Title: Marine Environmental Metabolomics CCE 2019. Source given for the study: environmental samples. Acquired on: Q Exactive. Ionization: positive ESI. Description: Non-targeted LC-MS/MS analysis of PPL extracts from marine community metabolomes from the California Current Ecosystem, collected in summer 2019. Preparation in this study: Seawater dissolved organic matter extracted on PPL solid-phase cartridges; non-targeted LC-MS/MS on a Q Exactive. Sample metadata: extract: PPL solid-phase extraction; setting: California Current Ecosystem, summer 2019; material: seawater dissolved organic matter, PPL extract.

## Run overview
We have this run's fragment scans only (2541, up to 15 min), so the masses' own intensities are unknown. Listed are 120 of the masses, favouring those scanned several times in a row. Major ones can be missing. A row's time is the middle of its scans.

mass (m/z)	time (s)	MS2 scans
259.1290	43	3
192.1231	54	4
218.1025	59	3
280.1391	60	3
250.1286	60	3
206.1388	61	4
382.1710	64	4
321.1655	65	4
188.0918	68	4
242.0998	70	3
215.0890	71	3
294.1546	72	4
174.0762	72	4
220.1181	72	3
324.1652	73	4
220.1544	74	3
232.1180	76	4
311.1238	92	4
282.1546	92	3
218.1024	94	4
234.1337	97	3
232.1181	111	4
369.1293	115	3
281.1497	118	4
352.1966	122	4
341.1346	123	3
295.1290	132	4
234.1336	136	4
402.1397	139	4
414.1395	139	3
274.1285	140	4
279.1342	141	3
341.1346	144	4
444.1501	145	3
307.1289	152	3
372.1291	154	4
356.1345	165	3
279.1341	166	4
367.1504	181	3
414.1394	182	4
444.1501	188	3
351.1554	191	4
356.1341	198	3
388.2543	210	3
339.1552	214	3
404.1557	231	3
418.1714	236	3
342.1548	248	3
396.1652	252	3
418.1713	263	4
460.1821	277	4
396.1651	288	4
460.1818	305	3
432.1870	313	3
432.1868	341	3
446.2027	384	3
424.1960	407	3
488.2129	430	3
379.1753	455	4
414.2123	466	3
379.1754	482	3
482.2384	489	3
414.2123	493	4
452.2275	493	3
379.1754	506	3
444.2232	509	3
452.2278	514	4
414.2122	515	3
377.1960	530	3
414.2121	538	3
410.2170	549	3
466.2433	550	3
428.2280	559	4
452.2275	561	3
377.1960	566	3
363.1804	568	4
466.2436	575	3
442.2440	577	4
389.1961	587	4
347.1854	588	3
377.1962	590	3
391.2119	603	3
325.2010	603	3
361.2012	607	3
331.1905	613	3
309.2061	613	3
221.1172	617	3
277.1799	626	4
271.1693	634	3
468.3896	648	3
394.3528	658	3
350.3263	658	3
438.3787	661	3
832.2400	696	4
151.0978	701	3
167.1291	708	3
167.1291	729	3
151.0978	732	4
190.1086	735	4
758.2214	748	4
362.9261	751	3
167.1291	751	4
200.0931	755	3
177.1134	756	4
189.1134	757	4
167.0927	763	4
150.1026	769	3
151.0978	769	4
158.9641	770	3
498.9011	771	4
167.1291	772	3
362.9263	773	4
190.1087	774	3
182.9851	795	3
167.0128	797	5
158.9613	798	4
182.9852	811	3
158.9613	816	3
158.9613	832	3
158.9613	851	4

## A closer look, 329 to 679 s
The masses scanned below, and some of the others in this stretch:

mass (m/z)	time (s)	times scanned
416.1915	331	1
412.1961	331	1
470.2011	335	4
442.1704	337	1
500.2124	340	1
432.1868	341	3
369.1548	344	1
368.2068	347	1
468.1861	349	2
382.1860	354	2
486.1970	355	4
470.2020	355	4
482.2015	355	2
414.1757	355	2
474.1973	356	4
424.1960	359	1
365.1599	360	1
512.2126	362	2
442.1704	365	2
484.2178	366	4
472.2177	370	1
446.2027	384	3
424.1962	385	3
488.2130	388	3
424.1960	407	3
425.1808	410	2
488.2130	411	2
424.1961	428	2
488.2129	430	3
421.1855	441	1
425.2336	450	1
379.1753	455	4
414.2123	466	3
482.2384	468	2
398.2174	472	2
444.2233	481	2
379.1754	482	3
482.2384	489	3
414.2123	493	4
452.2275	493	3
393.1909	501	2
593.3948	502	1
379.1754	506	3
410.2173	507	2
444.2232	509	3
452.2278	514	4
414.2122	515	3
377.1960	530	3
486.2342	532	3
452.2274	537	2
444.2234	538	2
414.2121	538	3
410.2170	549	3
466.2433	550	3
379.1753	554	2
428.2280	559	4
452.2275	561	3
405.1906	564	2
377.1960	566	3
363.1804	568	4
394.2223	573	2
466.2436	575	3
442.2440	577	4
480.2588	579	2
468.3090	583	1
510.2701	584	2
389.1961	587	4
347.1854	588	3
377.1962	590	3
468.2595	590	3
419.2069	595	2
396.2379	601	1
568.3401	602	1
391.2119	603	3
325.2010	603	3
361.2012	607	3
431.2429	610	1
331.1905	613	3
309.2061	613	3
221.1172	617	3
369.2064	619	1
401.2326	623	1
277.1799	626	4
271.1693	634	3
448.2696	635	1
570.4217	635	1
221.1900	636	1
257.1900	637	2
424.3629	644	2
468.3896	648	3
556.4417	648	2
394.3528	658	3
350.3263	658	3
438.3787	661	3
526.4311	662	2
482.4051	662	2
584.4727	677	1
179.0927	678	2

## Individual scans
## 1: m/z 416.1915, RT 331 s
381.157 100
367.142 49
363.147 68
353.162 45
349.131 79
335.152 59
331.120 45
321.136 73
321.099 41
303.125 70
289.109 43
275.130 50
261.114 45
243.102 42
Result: Best ion formula, uncertain: C19H30NO9+. This ion alone may not settle the call.

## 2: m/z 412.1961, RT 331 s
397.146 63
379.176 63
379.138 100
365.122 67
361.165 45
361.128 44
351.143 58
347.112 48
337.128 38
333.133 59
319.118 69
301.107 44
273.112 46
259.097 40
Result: C20H30NO8+; most likely C20H26O8 as [M+NH4]+. No structure assigned. Estimated probability 0.75.
Fragment ions:
351.143 C18H23O7+ loss of C2H7NO
337.128 C17H21O7+ loss of C3H9NO
333.133 C18H21O6+
319.118 C17H19O6+
301.107 C17H17O5+

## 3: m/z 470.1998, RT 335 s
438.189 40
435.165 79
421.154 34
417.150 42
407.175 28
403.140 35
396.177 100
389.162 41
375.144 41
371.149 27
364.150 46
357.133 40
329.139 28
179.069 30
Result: The ion is C22H32NO10+. A better scan would help confirm this.

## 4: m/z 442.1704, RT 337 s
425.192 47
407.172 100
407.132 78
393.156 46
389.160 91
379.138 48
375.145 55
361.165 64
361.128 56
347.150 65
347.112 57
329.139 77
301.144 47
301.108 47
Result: C20H28NO10+; most likely C20H24O10 as [M+NH4]+. No structure assigned. Estimated probability 0.95.
Fragment ions:
361.128 C19H21O7+
347.150 C19H23O6+ loss of CH5NO4
347.112 C18H19O7+
329.139 C19H21O5+
301.144 C18H21O4+
301.108 C17H17O5+

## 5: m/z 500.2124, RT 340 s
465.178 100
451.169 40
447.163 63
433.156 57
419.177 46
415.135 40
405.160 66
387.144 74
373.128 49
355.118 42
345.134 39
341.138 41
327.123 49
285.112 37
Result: Best ion formula, uncertain: C23H34NO11+.

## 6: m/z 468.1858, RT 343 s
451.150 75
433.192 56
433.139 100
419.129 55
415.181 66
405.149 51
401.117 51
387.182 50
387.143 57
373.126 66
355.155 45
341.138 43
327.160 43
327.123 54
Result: Best ion formula, uncertain: C22H30NO10+.

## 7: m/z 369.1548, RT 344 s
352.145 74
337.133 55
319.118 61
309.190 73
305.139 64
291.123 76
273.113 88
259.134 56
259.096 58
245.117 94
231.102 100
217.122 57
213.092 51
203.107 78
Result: C18H25O8+; most likely C18H24O8 as [M+H]+. No structure assigned. Estimated probability 0.88.
Fragment ions:
319.118 C17H19O6+
305.139 C17H21O5+ loss of CH2O2 + H2O
291.123 C16H19O5+ loss of C2H6O3
273.113 C16H17O4+
259.134 C16H19O3+
259.096 C15H15O4+
245.117 C15H17O3+
231.102 C14H15O3+
217.122 C14H17O2+
203.107 C13H15O2+

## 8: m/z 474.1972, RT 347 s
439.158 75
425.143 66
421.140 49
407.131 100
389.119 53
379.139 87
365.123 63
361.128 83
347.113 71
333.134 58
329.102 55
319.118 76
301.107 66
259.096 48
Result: C21H32NO11+; most likely C21H28O11 as [M+NH4]+. No structure assigned. Estimated probability 0.91.
Fragment ions:
379.139 C19H23O8+
365.123 C18H21O8+
361.128 C19H21O7+
347.113 C18H19O7+
333.134 C18H21O6+
329.102 C18H17O6+
259.096 C15H15O4+

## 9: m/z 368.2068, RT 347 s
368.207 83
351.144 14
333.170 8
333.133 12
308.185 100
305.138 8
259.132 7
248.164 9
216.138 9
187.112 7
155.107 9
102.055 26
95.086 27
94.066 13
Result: C19H30NO6+; most likely C19H29NO6 as [M+H]+. No structure assigned. Estimated probability 0.80.
Fragment ions:
368.207 C19H30NO6+ (precursor)
333.170 C19H25O5+ loss of H2O + NH3
308.185 C17H26NO4+ loss of C2H4O2
305.138 C17H21O5+
259.132 C16H19O3+
248.164 C15H22NO2+
216.138 C14H18NO+
187.112 C13H15O+
155.107 C9H15O2+
102.055 C4H8NO2+
95.086 C7H11+
94.066 C6H8N+

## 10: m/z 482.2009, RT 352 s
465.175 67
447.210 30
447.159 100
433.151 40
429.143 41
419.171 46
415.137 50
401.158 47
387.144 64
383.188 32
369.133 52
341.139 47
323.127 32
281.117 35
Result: C23H32NO10+; most likely C23H28O10 as [M+NH4]+. No structure assigned.

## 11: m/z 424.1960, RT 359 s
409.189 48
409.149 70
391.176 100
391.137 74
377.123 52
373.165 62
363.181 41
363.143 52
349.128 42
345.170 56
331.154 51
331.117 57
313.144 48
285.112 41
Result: Reads as metal adduct ion. Estimated probability 0.71.

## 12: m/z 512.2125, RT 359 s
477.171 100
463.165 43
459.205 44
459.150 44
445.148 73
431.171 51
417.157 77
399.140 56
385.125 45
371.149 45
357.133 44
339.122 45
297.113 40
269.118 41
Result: The ion is C24H34NO11+. Estimated probability 0.99.
Fragment ions:
431.171 C23H27O8+
417.157 C22H25O8+
371.149 C21H23O6+
269.118 C17H17O3+

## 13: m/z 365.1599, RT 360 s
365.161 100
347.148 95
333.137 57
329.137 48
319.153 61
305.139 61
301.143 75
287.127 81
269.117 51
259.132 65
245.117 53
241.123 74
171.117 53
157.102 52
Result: C19H25O7+; most likely C19H24O7 as [M+H]+. No structure assigned. Estimated probability 0.96.
Fragment ions:
365.161 C19H25O7+ (precursor)
305.139 C17H21O5+ loss of C2H4O2
301.143 C18H21O4+ loss of CH2O2 + H2O
287.127 C17H19O4+ loss of C2H6O3
269.117 C17H17O3+
241.123 C16H17O2+
171.117 C13H15+
157.102 C12H13+

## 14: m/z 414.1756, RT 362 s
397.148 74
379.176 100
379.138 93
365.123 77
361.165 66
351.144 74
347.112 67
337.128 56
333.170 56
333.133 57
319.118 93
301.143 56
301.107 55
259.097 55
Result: C19H28NO9+; most likely C19H24O9 as [M+NH4]+. No structure assigned. Estimated probability 1.00.
Fragment ions:
365.123 C18H21O8+
351.144 C18H23O7+ loss of CH5NO2
347.112 C18H19O7+
337.128 C17H21O7+ loss of C2H7NO2
333.133 C18H21O6+
319.118 C17H19O6+
301.143 C18H21O4+
301.107 C17H17O5+

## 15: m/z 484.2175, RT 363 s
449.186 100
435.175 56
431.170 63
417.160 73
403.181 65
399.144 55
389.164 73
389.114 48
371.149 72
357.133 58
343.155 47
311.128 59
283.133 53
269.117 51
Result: The ion is C23H34NO10+.

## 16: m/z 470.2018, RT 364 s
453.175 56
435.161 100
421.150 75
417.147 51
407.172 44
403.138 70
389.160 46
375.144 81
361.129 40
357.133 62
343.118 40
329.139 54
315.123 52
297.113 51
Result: C22H32NO10+; most likely C22H28O10 as [M+NH4]+. No structure assigned. Estimated probability 0.98.
Fragment ions:
453.175 C22H29O10+ loss of NH3
421.150 C21H25O9+
407.172 C21H27O8+ loss of CH5NO2
389.160 C21H25O7+
375.144 C20H23O7+
361.129 C19H21O7+
357.133 C20H21O6+
343.118 C19H19O6+
329.139 C19H21O5+

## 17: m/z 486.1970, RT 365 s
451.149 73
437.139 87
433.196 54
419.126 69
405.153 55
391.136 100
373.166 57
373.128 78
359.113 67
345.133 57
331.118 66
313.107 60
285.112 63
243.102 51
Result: Best ion formula, uncertain: C22H32NO11+.

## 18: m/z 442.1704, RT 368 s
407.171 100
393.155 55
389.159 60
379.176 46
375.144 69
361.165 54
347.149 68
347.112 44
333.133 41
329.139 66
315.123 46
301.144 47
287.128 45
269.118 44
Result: C20H28NO10+; most likely C20H24O10 as [M+NH4]+. No structure assigned. Estimated probability 0.98.
Fragment ions:
347.149 C19H23O6+ loss of CH5NO4
347.112 C18H19O7+
333.133 C18H21O6+
329.139 C19H21O5+
315.123 C18H19O5+
301.144 C18H21O4+
287.128 C17H19O4+
269.118 C17H17O3+

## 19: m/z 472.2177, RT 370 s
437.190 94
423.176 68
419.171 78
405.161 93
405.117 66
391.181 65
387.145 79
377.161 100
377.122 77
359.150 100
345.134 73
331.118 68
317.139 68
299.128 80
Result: C22H34NO10+; most likely C22H30O10 as [M+NH4]+. No structure assigned. Much of the strong signal is not assigned to this ion.

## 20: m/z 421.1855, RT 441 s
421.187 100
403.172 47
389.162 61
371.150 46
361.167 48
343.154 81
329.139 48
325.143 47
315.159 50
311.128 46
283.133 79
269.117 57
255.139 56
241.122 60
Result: The ion is C22H29O8+. Estimated probability 1.00.
Fragment ions:
421.187 C22H29O8+ (precursor)
389.162 C21H25O7+ loss of CH4O
371.150 C21H23O6+
343.154 C20H23O5+ loss of C2H6O3
329.139 C19H21O5+ loss of C3H8O3
325.143 C20H21O4+
315.159 C19H23O4+
311.128 C19H19O4+
283.133 C18H19O3+
269.117 C17H17O3+
255.139 C17H19O2+
241.122 C16H17O2+

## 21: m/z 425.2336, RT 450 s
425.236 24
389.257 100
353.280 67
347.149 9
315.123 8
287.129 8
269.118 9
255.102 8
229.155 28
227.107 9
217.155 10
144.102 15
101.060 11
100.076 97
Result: Fragments with one fitting formula: 144.102 C7H14NO2+, 101.060 C5H9O2+, 100.076 C5H10NO+. Formula: undetermined. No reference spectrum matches.

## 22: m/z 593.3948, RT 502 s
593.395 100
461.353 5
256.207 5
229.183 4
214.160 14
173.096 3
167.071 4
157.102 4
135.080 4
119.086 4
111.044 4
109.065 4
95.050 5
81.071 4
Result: Mass differences fit C5H8O4 to 461.353. Fragments with one fitting formula: 157.102 C12H13+, 119.086 C9H11+, 111.044 C6H7O2+, 109.065 C7H9O+, 95.050 C6H7O+, 81.071 C6H9+. Formula candidates: C36H53N2O5+, score 0.45. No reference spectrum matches.

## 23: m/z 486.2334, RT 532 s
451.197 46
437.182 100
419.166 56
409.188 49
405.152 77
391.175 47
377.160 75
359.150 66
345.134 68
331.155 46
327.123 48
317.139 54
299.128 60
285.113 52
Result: The ion is C23H36NO10+. Estimated probability 0.99.
Fragment ions:
451.197 C23H31O9+ loss of H2O + NH3
437.182 C22H29O9+
409.188 C21H29O8+ loss of C2H7NO2
391.175 C21H27O7+
377.160 C20H25O7+
359.150 C20H23O6+

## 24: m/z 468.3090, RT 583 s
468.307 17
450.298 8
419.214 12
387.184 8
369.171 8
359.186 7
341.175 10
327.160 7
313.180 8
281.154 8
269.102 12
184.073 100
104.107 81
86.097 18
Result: Fragments are those of a lysophosphatidylcholine. Mass fits LPC 14:0, C22H46NO7P, as [M+H]+.
Fragment ions:
468.307 C22H47NO7P+ (precursor)
450.298 C22H45NO6P+ loss of H2O
341.175 C14H30O7P+
184.073 C5H15NO4P+
104.107 C5H14NO+
86.097 C5H12N+

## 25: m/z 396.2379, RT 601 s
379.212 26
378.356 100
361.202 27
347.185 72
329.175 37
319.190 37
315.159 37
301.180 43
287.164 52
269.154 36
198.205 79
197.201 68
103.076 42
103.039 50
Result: C21H34NO6+; most likely C21H30O6 as [M+NH4]+. No structure assigned. Estimated probability 0.98.
Fragment ions:
379.212 C21H31O6+ loss of NH3
361.202 C21H29O5+ loss of H2O + NH3
347.185 C20H27O5+
329.175 C20H25O4+
319.190 C19H27O4+ loss of C2H7NO2
315.159 C19H23O4+
301.180 C19H25O3+
287.164 C18H23O3+
269.154 C18H21O2+
103.076 C5H11O2+
103.039 C4H7O3+

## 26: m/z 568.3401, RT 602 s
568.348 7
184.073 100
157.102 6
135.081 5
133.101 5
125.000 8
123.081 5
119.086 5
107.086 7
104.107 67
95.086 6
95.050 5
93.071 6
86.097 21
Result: LPC 22:6, C30H50NO7P, [M+H]+; lysophosphatidylcholine by its class-specific fragments.
Fragment ions:
568.348 C30H51NO7P+ (precursor)
184.073 C5H15NO4P+
157.102 C12H13+
135.081 C9H11O+
133.101 C10H13+
125.000 C2H6O4P+
123.081 C8H11O+
119.086 C9H11+
107.086 C8H11+
104.107 C5H14NO+
95.086 C7H11+
95.050 C6H7O+
93.071 C7H9+
86.097 C5H12N+

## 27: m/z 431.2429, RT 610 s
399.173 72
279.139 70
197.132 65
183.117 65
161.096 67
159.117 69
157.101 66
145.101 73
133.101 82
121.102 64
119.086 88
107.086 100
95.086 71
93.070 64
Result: C25H35O6+; most likely C25H34O6 as [M+H]+. No structure assigned. Estimated probability 0.71.
Candidates for C25H34O6 [M+H]+, with the chance of each:
COC1(C)OC2C(C)=CCC3C(C(C)C)=CC(=O)OC3(C)CCC(C)=C3OC(=O)C1C32: 0.41
C=C1C2(C)CC3C4(C)CCC(=O)OC(C)(C)C4CCC3(C)C13C(=O)OC(C)C3(O)C2=O (in silico): 0.03
none of these: 0.56
Fragment ions:
183.117 C14H15+
161.096 C11H13O+
159.117 C12H15+
157.101 C12H13+
145.101 C11H13+
133.101 C10H13+
121.102 C9H13+
119.086 C9H11+
107.086 C8H11+
95.086 C7H11+
93.070 C7H9+

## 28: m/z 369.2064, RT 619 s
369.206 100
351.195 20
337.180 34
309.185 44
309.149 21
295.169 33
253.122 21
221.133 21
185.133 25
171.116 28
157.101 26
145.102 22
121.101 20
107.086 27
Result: The ion is C23H29O4+. Estimated probability 0.95.
Fragment ions:
369.206 C23H29O4+ (precursor)
337.180 C22H25O3+ loss of CH4O
309.185 C21H25O2+ loss of C2H4O2
309.149 C20H21O3+ loss of C3H8O
295.169 C20H23O2+ loss of C3H6O2
253.122 C17H17O2+
221.133 C17H17+
185.133 C14H17+
157.101 C12H13+
145.102 C11H13+
121.101 C9H13+
107.086 C8H11+

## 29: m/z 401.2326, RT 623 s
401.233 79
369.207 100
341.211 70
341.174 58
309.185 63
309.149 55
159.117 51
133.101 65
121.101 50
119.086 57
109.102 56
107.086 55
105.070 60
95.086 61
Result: The ion is C24H33O5+. Estimated probability 0.99.
Fragment ions:
401.233 C24H33O5+ (precursor)
369.207 C23H29O4+ loss of CH4O
341.211 C22H29O3+ loss of C2H4O2
309.185 C21H25O2+ loss of C3H8O3
159.117 C12H15+
133.101 C10H13+
121.101 C9H13+
119.086 C9H11+
109.102 C8H13+
107.086 C8H11+
105.070 C8H9+
95.086 C7H11+

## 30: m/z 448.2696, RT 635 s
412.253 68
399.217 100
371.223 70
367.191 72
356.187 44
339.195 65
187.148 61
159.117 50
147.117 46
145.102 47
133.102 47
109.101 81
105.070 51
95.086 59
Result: Best ion formula, uncertain: C25H38NO6+. Estimated probability 0.81.
Fragment ions:
399.217 C24H31O5+
371.223 C23H31O4+ loss of C2H7NO2
367.191 C23H27O4+
339.195 C22H27O3+
187.148 C14H19+
159.117 C12H15+
147.117 C11H15+
145.102 C11H13+
133.102 C10H13+
109.101 C8H13+
105.070 C8H9+
95.086 C7H11+

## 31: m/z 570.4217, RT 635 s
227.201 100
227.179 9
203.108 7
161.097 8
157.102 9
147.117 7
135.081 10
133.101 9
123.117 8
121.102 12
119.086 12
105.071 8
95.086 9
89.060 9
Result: C28H60NO10+; most likely C28H56O10 as [M+NH4]+. No structure assigned. Estimated probability 0.93.
Candidates for C28H56O10 [M+NH4]+, with the chance of each:
CCCCCCCCCCCC(=O)OCCOCCOCCOCCOCCOCCOCCOCCO: 0.49
none of these: 0.51
Fragment ions:
227.201 C14H27O2+
203.108 C13H15O2+
161.097 C11H13O+
157.102 C12H13+
147.117 C11H15+
135.081 C9H11O+
133.101 C10H13+
123.117 C9H15+
121.102 C9H13+
119.086 C9H11+
105.071 C8H9+
95.086 C7H11+
89.060 C4H9O2+

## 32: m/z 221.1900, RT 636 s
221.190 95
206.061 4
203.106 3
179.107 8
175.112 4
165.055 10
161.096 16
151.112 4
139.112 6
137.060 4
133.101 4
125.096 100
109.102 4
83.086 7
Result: The ion is C15H25O+. Estimated probability 1.00.
Fragment ions:
221.190 C15H25O+ (precursor)
151.112 C10H15O+ loss of C5H10
139.112 C9H15O+ loss of C6H10
133.101 C10H13+ loss of C5H12O
125.096 C8H13O+ loss of C7H12
83.086 C6H11+

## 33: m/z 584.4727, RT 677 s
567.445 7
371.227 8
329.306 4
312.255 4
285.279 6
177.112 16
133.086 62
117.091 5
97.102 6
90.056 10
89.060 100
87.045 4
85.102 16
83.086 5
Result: The ion is C30H66NO9+. Estimated probability 1.00. Class: Organooxygen compounds.
Fragment ions:
285.279 C18H37O2+
177.112 C8H17O4+
133.086 C6H13O3+
117.091 C6H13O2+
97.102 C7H13+
89.060 C4H9O2+
87.045 C4H7O2+
85.102 C6H13+
83.086 C6H11+

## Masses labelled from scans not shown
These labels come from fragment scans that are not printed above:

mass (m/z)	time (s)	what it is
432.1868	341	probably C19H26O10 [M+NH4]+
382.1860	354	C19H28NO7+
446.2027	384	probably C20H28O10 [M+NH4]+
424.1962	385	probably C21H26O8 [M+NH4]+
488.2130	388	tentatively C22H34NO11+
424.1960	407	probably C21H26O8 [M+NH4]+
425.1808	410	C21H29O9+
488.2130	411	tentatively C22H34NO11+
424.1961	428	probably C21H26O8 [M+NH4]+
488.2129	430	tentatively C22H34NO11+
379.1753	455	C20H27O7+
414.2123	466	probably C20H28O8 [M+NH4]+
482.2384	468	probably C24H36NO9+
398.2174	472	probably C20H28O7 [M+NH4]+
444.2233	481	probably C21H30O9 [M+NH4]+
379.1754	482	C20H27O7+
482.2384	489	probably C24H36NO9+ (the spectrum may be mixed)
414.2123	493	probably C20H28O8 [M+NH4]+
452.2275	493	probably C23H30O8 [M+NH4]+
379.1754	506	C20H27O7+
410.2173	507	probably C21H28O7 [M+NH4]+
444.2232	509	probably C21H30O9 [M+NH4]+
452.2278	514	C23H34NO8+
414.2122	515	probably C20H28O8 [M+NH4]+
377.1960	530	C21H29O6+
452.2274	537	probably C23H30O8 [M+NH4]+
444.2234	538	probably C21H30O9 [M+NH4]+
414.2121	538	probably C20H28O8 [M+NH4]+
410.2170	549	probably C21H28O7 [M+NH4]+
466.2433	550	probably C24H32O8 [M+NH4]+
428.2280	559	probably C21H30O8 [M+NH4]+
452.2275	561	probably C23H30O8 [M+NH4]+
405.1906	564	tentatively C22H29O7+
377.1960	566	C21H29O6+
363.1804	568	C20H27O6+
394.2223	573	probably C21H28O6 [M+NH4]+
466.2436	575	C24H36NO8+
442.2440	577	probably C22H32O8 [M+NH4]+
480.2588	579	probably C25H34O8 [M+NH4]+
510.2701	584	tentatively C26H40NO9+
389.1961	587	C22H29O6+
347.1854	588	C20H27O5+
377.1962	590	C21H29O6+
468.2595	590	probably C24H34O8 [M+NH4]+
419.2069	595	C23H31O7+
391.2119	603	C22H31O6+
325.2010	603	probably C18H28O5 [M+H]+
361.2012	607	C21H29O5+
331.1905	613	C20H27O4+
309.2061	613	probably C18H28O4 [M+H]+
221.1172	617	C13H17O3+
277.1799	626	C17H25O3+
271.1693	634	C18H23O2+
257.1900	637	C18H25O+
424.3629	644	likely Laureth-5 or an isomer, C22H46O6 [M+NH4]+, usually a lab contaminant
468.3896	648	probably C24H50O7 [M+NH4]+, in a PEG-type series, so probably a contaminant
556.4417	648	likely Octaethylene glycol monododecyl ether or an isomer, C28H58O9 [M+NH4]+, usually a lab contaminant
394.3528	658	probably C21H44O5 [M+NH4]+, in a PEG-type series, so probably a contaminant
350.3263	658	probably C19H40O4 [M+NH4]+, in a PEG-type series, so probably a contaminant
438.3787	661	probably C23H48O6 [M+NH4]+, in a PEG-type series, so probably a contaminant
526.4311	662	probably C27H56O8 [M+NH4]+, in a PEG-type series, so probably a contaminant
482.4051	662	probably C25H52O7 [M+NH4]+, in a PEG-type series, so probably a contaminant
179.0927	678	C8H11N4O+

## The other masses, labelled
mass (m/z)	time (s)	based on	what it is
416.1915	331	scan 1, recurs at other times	tentatively C19H30NO9+ (perhaps background, or a peak's tail)
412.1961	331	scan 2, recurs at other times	probably C20H26O8 [M+NH4]+ (perhaps background, or a peak's tail)
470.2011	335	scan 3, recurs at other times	probably C22H32NO10+ (perhaps background, or a peak's tail)
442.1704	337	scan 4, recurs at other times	probably C20H24O10 [M+NH4]+ (perhaps background, or a peak's tail)
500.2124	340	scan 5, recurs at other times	tentatively C23H34NO11+ (perhaps background, or a peak's tail)
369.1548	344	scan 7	probably C18H24O8 [M+H]+
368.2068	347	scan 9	probably C19H29NO6 [M+H]+
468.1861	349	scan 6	tentatively C22H30NO10+
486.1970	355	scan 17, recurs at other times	tentatively C22H32NO11+ (perhaps background, or a peak's tail)
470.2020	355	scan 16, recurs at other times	probably C22H28O10 [M+NH4]+ (perhaps background, or a peak's tail)
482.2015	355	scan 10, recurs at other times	probably C23H28O10 [M+NH4]+ (perhaps background, or a peak's tail)
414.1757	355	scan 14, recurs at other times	probably C19H24O9 [M+NH4]+ (perhaps background, or a peak's tail)
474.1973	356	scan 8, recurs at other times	probably C21H28O11 [M+NH4]+ (perhaps background, or a peak's tail)
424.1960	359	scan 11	probably a metal adduct ion
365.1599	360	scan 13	probably C19H24O7 [M+H]+
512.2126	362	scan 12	C24H34NO11+
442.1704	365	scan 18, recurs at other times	probably C20H24O10 [M+NH4]+ (perhaps background, or a peak's tail)
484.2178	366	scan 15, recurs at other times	probably C23H34NO10+ (perhaps background, or a peak's tail)
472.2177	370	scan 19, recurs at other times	probably C22H30O10 [M+NH4]+ (the spectrum may be mixed) (perhaps background, or a peak's tail)
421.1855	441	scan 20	C22H29O8+
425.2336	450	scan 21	unknown
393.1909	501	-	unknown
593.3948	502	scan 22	unknown
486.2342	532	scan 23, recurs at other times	C23H36NO10+ (perhaps background, or a peak's tail)
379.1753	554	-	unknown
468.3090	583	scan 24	LPC 14:0, C22H46NO7P [M+H]+
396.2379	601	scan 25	probably C21H30O6 [M+NH4]+
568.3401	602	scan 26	LPC 22:6, C30H50NO7P [M+H]+
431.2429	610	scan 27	probably C25H34O6 [M+H]+
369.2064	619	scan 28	C23H29O4+
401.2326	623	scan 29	C24H33O5+
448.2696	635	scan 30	tentatively C25H38NO6+
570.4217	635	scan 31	probably C28H56O10 [M+NH4]+
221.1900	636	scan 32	C15H25O+
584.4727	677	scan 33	C30H66NO9+, in a PEG-type series, so probably a contaminant